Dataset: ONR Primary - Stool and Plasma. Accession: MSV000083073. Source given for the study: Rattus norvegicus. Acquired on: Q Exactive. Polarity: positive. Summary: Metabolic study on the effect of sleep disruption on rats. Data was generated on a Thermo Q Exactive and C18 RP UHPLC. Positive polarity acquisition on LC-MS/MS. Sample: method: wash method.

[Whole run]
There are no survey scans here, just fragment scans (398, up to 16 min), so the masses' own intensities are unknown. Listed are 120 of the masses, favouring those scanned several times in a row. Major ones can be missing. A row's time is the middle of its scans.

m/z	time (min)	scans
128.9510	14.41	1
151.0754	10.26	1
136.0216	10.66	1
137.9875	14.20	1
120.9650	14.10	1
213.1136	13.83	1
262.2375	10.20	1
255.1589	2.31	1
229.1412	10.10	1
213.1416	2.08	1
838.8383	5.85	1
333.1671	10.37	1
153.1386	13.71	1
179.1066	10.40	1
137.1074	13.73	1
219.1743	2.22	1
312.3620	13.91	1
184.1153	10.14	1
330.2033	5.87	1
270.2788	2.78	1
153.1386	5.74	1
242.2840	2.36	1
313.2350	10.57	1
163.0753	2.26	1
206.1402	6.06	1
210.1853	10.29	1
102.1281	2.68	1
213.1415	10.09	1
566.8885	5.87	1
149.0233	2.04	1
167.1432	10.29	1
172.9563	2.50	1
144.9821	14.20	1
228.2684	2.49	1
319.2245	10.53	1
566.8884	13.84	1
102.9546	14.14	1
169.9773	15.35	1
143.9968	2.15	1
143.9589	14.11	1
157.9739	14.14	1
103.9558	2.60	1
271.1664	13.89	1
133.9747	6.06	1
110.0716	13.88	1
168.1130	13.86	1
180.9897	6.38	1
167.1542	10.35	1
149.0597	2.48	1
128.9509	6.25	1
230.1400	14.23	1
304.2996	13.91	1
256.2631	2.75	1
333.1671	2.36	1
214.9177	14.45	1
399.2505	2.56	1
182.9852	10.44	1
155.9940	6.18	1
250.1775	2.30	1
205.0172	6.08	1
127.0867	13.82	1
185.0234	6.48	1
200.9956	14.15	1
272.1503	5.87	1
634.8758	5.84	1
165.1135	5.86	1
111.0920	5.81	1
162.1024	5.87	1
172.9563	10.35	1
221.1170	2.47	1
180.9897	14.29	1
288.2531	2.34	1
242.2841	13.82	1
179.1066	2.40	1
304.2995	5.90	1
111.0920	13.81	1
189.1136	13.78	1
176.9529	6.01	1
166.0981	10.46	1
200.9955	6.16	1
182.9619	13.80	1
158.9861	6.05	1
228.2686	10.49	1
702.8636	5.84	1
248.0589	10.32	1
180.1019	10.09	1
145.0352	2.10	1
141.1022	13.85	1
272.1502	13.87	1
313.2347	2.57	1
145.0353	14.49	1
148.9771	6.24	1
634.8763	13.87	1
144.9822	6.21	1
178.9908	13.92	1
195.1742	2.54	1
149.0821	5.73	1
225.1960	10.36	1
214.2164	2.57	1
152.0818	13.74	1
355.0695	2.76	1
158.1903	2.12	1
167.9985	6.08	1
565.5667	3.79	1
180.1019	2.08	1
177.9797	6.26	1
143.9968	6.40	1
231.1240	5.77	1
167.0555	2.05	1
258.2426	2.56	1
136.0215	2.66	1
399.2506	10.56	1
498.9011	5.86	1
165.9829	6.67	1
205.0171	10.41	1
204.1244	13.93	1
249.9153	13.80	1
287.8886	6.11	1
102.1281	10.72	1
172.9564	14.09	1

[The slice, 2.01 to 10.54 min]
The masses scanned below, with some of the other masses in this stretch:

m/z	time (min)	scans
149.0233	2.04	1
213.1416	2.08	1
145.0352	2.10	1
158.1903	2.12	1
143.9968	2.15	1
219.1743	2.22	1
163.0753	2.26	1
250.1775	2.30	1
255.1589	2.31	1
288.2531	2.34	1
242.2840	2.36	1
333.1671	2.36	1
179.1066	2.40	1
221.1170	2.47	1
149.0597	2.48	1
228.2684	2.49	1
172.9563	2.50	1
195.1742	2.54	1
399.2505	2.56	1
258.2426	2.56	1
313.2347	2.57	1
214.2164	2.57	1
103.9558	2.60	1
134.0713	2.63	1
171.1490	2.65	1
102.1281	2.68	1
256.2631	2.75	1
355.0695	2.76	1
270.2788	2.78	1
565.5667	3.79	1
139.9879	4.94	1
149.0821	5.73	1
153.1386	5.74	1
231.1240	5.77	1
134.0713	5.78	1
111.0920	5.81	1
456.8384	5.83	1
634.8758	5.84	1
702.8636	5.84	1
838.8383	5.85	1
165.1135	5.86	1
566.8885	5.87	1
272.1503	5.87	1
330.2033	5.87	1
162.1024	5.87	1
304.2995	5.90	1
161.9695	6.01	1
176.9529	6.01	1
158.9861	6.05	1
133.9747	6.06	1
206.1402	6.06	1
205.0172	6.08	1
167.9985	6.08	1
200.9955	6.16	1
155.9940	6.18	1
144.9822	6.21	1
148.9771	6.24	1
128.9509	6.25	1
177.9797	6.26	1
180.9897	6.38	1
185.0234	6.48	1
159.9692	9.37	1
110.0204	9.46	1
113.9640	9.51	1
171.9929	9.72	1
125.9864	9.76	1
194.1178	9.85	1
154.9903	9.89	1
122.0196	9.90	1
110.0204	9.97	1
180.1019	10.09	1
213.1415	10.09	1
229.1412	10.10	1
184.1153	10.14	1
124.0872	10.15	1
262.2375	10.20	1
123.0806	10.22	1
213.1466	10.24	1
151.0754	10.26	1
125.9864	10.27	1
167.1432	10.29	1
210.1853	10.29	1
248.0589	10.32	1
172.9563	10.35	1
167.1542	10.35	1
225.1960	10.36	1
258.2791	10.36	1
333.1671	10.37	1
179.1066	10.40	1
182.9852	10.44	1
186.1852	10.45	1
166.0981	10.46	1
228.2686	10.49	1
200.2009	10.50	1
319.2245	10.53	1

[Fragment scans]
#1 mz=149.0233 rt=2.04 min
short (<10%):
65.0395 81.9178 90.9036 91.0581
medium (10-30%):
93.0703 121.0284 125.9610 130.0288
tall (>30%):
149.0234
The ion is C8H5O3+.

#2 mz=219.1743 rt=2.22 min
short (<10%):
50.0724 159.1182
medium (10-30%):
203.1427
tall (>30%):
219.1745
The ion is C15H23O+.
Peaks: 219.1745: C15H23O+ (precursor); 203.1427: C14H19O+

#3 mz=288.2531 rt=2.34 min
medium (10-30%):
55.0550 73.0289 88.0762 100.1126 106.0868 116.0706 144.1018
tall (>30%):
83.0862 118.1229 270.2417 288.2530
Ion C16H34NO3+, likely [M+H]+ of C16H33NO3; structure open.
Peaks: 288.2530: C16H34NO3+ (precursor); 144.1018: C7H14NO2+; 118.1229: C6H16NO+; 116.0706: C5H10NO2+; 106.0868: C4H12NO2+; 100.1126: C6H14N+; 88.0762: C4H10NO+; 83.0862: C6H11+; 73.0289: C3H5O2+; 55.0550: C4H7+

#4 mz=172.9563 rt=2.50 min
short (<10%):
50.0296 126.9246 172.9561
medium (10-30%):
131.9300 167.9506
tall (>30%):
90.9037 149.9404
Likely inorganic or metal-containing ion.

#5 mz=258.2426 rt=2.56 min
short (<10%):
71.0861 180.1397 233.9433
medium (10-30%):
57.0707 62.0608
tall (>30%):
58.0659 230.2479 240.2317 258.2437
Ion C15H32NO2+, likely [M+H]+ of C15H31NO2; structure open.
Peaks: 258.2437: C15H32NO2+ (precursor); 240.2317: C15H30NO+; 230.2479: C14H32NO+; 71.0861: C5H11+; 62.0608: C2H8NO+; 58.0659: C3H8N+; 57.0707: C4H9+
Chance of each structure for C15H31NO2 [M+H]+: 0.20 CCCCCCCCCCCCN(C=O)CCO (in silico); 0.80 other

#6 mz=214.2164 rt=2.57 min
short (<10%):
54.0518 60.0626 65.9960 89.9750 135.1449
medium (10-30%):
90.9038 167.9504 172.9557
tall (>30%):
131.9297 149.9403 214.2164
Likely inorganic or metal-containing ion.

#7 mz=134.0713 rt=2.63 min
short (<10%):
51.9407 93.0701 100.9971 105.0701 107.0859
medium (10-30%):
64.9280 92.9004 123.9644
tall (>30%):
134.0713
Tentative composition C7H8N3+. This scan alone may not settle the call.

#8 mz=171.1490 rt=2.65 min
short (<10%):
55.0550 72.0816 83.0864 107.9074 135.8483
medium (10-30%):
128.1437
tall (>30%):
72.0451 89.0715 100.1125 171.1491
Ion C9H19N2O+, likely [M+H]+ of C9H18N2O; structure open.
Peaks: 171.1491: C9H19N2O+ (precursor); 128.1437: C8H18N+; 100.1125: C6H14N+; 89.0715: C3H9N2O+; 83.0864: C6H11+; 72.0816: C4H10N+; 72.0451: C3H6NO+; 55.0550: C4H7+

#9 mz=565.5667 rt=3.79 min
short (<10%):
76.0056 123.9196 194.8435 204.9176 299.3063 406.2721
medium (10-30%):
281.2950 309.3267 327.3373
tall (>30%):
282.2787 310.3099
Ion C36H73N2O2+, likely [M+H]+ of C36H72N2O2; structure open. Class: Fatty Acyls.
Peaks: 327.3373: C20H43N2O+; 310.3099: C20H40NO+; 309.3267: C20H41N2+; 299.3063: C18H39N2O+; 282.2787: C18H36NO+; 281.2950: C18H37N2+
Chance of each structure for C36H72N2O2 [M+H]+: 0.57 N-[2-(hexadecanoylamino)ethyl]octadecanamide, CCCCCCCCCCCCCCCCCC(=O)NCCNC(=O)CCCCCCCCCCCCCCC; 0.43 other

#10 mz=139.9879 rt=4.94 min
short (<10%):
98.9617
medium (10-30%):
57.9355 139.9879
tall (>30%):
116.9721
Likely inorganic or metal-containing ion.

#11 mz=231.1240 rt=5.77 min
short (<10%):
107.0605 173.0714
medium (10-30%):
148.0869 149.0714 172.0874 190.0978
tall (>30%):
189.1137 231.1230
Ion C12H15N4O+, likely [M+H]+ of C12H14N4O; structure open.
Peaks: 231.1230: C12H15N4O+ (precursor); 190.0978: C10H12N3O+; 189.1137: C10H13N4+; 173.0714: C10H9N2O+; 172.0874: C10H10N3+; 149.0714: C8H9N2O+; 148.0869: C8H10N3+; 107.0605: C6H7N2+

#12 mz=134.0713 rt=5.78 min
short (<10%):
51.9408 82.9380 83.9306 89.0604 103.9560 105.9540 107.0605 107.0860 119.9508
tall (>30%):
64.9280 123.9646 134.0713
The ion is C7H8N3+. Some main peaks are unassigned, so the spectrum may be mixed.

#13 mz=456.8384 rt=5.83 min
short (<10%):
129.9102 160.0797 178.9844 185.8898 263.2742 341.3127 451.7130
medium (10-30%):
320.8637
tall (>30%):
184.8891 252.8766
Likely inorganic or metal-containing ion.

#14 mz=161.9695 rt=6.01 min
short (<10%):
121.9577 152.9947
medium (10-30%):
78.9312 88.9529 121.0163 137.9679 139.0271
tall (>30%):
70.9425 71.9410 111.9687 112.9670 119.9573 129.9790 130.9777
Likely inorganic or metal-containing ion.

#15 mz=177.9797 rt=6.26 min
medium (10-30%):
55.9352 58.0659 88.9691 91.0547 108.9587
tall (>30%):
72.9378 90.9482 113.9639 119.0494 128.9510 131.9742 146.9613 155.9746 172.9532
Likely inorganic or metal-containing ion.

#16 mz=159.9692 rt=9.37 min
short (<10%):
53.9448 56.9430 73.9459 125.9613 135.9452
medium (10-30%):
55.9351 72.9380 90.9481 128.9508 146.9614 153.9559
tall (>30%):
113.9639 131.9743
Likely inorganic or metal-containing ion.

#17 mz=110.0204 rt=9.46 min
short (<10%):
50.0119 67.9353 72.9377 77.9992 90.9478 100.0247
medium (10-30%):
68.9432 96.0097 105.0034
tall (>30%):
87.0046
Likely inorganic or metal-containing ion.

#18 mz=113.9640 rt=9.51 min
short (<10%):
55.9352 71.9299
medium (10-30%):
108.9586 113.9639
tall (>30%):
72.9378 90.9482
Likely inorganic or metal-containing ion.

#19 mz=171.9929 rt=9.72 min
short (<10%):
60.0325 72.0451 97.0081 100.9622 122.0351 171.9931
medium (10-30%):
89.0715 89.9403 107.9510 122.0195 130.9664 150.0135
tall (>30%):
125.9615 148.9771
Likely inorganic or metal-containing ion.

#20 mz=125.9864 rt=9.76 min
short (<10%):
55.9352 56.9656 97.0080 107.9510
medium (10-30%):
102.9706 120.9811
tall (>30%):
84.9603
Likely calcium adduct ion: CaC3H4NO2+.

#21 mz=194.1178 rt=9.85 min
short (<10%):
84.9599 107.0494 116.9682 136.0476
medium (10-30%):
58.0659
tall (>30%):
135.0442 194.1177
[M]+ of C11H16NO2; a weak lead is (4-carboxyphenyl)methyl-trimethylazanium, C[N+](C)(C)Cc1ccc(C(=O)O)cc1 or something close to it.
Peaks: 194.1177: C11H16NO2+ (precursor); 135.0442: C8H7O2+; 107.0494: C7H7O+; 58.0659: C3H8N+
Chance of each structure for C11H16NO2 [M]+: 0.35 (4-carboxyphenyl)methyl-trimethylazanium, C[N+](C)(C)Cc1ccc(C(=O)O)cc1; 0.06 (3-carboxyphenyl)methyl-trimethylazanium, C[N+](C)(C)Cc1cccc(C(=O)O)c1; 0.59 other

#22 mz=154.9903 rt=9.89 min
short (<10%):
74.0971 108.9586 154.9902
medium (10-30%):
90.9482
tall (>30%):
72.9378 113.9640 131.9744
Likely inorganic or metal-containing ion.

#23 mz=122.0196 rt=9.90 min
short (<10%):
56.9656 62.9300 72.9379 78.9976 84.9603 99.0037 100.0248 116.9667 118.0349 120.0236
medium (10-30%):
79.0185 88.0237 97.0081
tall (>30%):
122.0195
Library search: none. Formula: undetermined.

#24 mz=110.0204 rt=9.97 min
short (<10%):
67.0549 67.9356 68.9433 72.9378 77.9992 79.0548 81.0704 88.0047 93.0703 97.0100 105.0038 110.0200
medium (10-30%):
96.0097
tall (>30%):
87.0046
Likely inorganic or metal-containing ion. This scan alone may not settle the call.

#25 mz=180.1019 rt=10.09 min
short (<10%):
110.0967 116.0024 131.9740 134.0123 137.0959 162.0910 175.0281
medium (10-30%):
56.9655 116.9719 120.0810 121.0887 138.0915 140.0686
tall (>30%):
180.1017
The ion is C10H14NO2+.

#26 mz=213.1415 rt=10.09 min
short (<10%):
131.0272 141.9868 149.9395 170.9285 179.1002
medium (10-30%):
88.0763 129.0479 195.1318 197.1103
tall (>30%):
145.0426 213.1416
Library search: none. Formula: undetermined. Mass differences fit H2O to 195.1318.

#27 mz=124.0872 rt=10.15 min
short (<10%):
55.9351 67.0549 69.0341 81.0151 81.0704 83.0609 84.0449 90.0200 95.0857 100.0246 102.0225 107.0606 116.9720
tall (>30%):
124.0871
Tentative composition C6H10N3+. This scan alone may not settle the call.

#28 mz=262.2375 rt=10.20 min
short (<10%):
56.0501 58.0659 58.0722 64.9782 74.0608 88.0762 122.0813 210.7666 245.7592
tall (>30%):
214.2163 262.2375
[M+H]+ of C14H31NO3; a weak lead is N,N-bis(2-hydroxyethyl)decan-1-amine oxide, CCCCCCCCCC[N+]([O-])(CCO)CCO or something close to it.
Peaks: 262.2375: C14H32NO3+ (precursor); 214.2163: C13H28NO+; 122.0813: C4H12NO3+; 88.0762: C4H10NO+; 74.0608: C3H8NO+; 58.0659: C3H8N+; 56.0501: C3H6N+
Chance of each structure for C14H31NO3 [M+H]+: 0.40 N,N-bis(2-hydroxyethyl)decan-1-amine oxide, CCCCCCCCCC[N+]([O-])(CCO)CCO; 0.60 other

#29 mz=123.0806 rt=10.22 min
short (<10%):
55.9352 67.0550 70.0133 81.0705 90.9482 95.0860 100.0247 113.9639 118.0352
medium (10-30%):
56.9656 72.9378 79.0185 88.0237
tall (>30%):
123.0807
Ion C8H11O+, likely [M+H]+ of C8H10O; structure open.

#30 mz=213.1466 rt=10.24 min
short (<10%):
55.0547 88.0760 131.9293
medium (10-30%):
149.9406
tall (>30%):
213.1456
Likely inorganic or metal-containing ion. This scan alone may not settle the call.

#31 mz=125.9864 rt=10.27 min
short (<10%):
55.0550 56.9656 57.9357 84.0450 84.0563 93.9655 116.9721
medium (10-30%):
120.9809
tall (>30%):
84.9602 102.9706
Likely calcium adduct ion: CaC3H4NO2+.

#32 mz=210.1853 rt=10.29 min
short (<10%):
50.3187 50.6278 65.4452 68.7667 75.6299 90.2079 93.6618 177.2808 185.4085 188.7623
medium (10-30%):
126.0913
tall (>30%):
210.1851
The ion is C13H24NO+. This scan alone may not settle the call.

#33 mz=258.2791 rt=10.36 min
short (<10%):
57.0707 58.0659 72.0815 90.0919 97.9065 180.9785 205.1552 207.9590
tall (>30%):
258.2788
The ion is C16H36NO+.
Peaks: 258.2788: C16H36NO+ (precursor); 90.0919: C4H12NO+; 72.0815: C4H10N+; 58.0659: C3H8N+; 57.0707: C4H9+

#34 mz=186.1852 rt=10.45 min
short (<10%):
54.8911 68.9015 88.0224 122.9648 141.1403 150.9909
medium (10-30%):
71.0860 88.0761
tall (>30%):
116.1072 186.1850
Ion C11H24NO+, likely [M+H]+ of C11H23NO; structure open. This scan alone may not settle the call.
Peaks: 186.1850: C11H24NO+ (precursor); 116.1072: C6H14NO+; 88.0761: C4H10NO+; 71.0860: C5H11+
Chance of each structure for C11H23NO [M+H]+: 0.13 CCC(C)CNC(=O)C(C)C(C)C (in silico); 0.08 3-methyl-N-(2-methylbutyl)pentanamide, CCC(C)CNC(=O)CC(C)CC; 0.04 N-[(2S)-2-methylbutyl]hexanamide, CCCCCC(=O)NCC(C)CC; 0.03 N-pentylhexanamide, CCCCCNC(=O)CCCCC; 0.72 other

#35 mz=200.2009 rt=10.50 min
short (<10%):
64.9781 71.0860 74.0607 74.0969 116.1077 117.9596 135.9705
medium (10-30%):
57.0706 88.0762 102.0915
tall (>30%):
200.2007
Ion C12H26NO+, likely [M+H]+ of C12H25NO; structure open. Class: Fatty Acyls.
Peaks: 200.2007: C12H26NO+ (precursor); 116.1077: C6H14NO+; 102.0915: C5H12NO+; 88.0762: C4H10NO+; 74.0969: C4H12N+; 74.0607: C3H8NO+; 71.0860: C5H11+; 57.0706: C4H9+
Chance of each structure for C12H25NO [M+H]+: 0.21 Dodecanamide, CCCCCCCCCCCC(N)=O; 0.06 N,N-Dimethyldecanamide, CCCCCCCCCC(=O)N(C)C; 0.73 other

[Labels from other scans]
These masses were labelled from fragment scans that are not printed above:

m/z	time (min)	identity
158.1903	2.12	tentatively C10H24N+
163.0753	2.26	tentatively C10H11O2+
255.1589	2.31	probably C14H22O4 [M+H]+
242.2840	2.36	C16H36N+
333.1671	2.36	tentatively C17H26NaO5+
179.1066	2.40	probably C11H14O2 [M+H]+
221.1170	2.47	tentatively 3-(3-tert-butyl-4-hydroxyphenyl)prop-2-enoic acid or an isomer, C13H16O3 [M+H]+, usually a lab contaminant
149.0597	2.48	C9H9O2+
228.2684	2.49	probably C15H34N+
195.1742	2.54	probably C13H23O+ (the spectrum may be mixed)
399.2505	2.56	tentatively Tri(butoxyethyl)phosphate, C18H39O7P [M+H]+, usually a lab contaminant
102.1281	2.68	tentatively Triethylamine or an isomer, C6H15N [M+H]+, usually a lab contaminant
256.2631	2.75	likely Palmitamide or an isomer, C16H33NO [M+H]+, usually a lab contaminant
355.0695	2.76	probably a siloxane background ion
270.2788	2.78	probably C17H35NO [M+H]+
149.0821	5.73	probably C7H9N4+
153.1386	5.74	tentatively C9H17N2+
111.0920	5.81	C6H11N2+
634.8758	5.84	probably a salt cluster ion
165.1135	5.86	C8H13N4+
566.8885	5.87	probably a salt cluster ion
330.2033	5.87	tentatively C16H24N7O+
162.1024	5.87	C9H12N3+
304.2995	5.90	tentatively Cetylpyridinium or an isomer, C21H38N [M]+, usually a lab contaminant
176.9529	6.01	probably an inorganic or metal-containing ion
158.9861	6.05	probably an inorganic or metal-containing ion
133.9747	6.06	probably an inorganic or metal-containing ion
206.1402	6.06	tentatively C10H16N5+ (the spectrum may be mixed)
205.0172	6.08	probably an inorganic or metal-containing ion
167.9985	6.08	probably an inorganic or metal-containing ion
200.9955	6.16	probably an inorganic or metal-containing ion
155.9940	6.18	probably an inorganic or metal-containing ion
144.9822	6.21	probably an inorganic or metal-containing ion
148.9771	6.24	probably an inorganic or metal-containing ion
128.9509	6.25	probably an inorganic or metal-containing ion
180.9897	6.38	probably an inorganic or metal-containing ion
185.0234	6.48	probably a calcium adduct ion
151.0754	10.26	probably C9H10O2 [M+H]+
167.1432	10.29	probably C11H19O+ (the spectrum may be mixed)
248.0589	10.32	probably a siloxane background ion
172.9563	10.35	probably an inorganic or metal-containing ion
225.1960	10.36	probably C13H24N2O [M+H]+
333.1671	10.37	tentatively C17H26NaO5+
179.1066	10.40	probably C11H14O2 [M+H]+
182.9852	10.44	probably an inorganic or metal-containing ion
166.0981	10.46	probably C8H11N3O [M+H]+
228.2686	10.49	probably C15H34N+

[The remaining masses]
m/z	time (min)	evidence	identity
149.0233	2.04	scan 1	probably C8H5O3+
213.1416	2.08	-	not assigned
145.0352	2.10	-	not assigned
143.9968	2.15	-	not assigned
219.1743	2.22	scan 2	C15H23O+
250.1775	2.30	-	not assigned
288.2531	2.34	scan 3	probably C16H33NO3 [M+H]+
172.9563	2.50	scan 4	probably an inorganic or metal-containing ion
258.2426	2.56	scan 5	probably C15H31NO2 [M+H]+
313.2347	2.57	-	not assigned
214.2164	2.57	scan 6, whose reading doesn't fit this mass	not assigned
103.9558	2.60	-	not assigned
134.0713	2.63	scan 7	tentatively C7H8N3+
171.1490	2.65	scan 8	probably C9H18N2O [M+H]+
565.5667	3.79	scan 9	probably C36H72N2O2 [M+H]+
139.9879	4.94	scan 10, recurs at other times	probably an inorganic or metal-containing ion (perhaps background, or a peak's tail)
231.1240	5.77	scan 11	probably C12H14N4O [M+H]+
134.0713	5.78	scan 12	probably C7H8N3+ (the spectrum may be mixed)
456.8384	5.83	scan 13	probably an inorganic or metal-containing ion
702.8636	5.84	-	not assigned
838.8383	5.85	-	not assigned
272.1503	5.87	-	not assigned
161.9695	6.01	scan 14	probably an inorganic or metal-containing ion
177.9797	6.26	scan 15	probably an inorganic or metal-containing ion
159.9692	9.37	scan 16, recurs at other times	probably an inorganic or metal-containing ion (perhaps background, or a peak's tail)
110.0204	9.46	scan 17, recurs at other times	probably an inorganic or metal-containing ion (perhaps background, or a peak's tail)
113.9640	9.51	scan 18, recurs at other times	probably an inorganic or metal-containing ion (perhaps background, or a peak's tail)
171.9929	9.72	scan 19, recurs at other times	probably an inorganic or metal-containing ion (perhaps background, or a peak's tail)
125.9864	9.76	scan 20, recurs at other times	probably a calcium adduct ion (perhaps background, or a peak's tail)
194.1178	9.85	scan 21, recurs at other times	tentatively (4-carboxyphenyl)methyl-trimethylazanium or an isomer, C11H16NO2 [M]+, usually a lab contaminant (perhaps background, or a peak's tail)
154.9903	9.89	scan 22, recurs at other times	probably an inorganic or metal-containing ion (perhaps background, or a peak's tail)
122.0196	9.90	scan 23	not assigned
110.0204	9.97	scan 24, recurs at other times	probably an inorganic or metal-containing ion (perhaps background, or a peak's tail)
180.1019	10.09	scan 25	probably C10H14NO2+
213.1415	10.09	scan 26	not assigned
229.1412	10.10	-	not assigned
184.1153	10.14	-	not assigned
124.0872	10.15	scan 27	tentatively C6H10N3+
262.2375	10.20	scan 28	tentatively N,N-bis(2-hydroxyethyl)decan-1-amine oxide or an isomer, C14H31NO3 [M+H]+, usually a lab contaminant
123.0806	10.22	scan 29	probably C8H10O [M+H]+
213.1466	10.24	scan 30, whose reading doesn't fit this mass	not assigned
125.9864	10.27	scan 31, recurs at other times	probably a calcium adduct ion (perhaps background, or a peak's tail)
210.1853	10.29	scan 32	probably C13H24NO+
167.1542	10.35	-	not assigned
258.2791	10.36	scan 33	C16H36NO+
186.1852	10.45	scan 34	probably C11H23NO [M+H]+
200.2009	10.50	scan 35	probably C12H25NO [M+H]+
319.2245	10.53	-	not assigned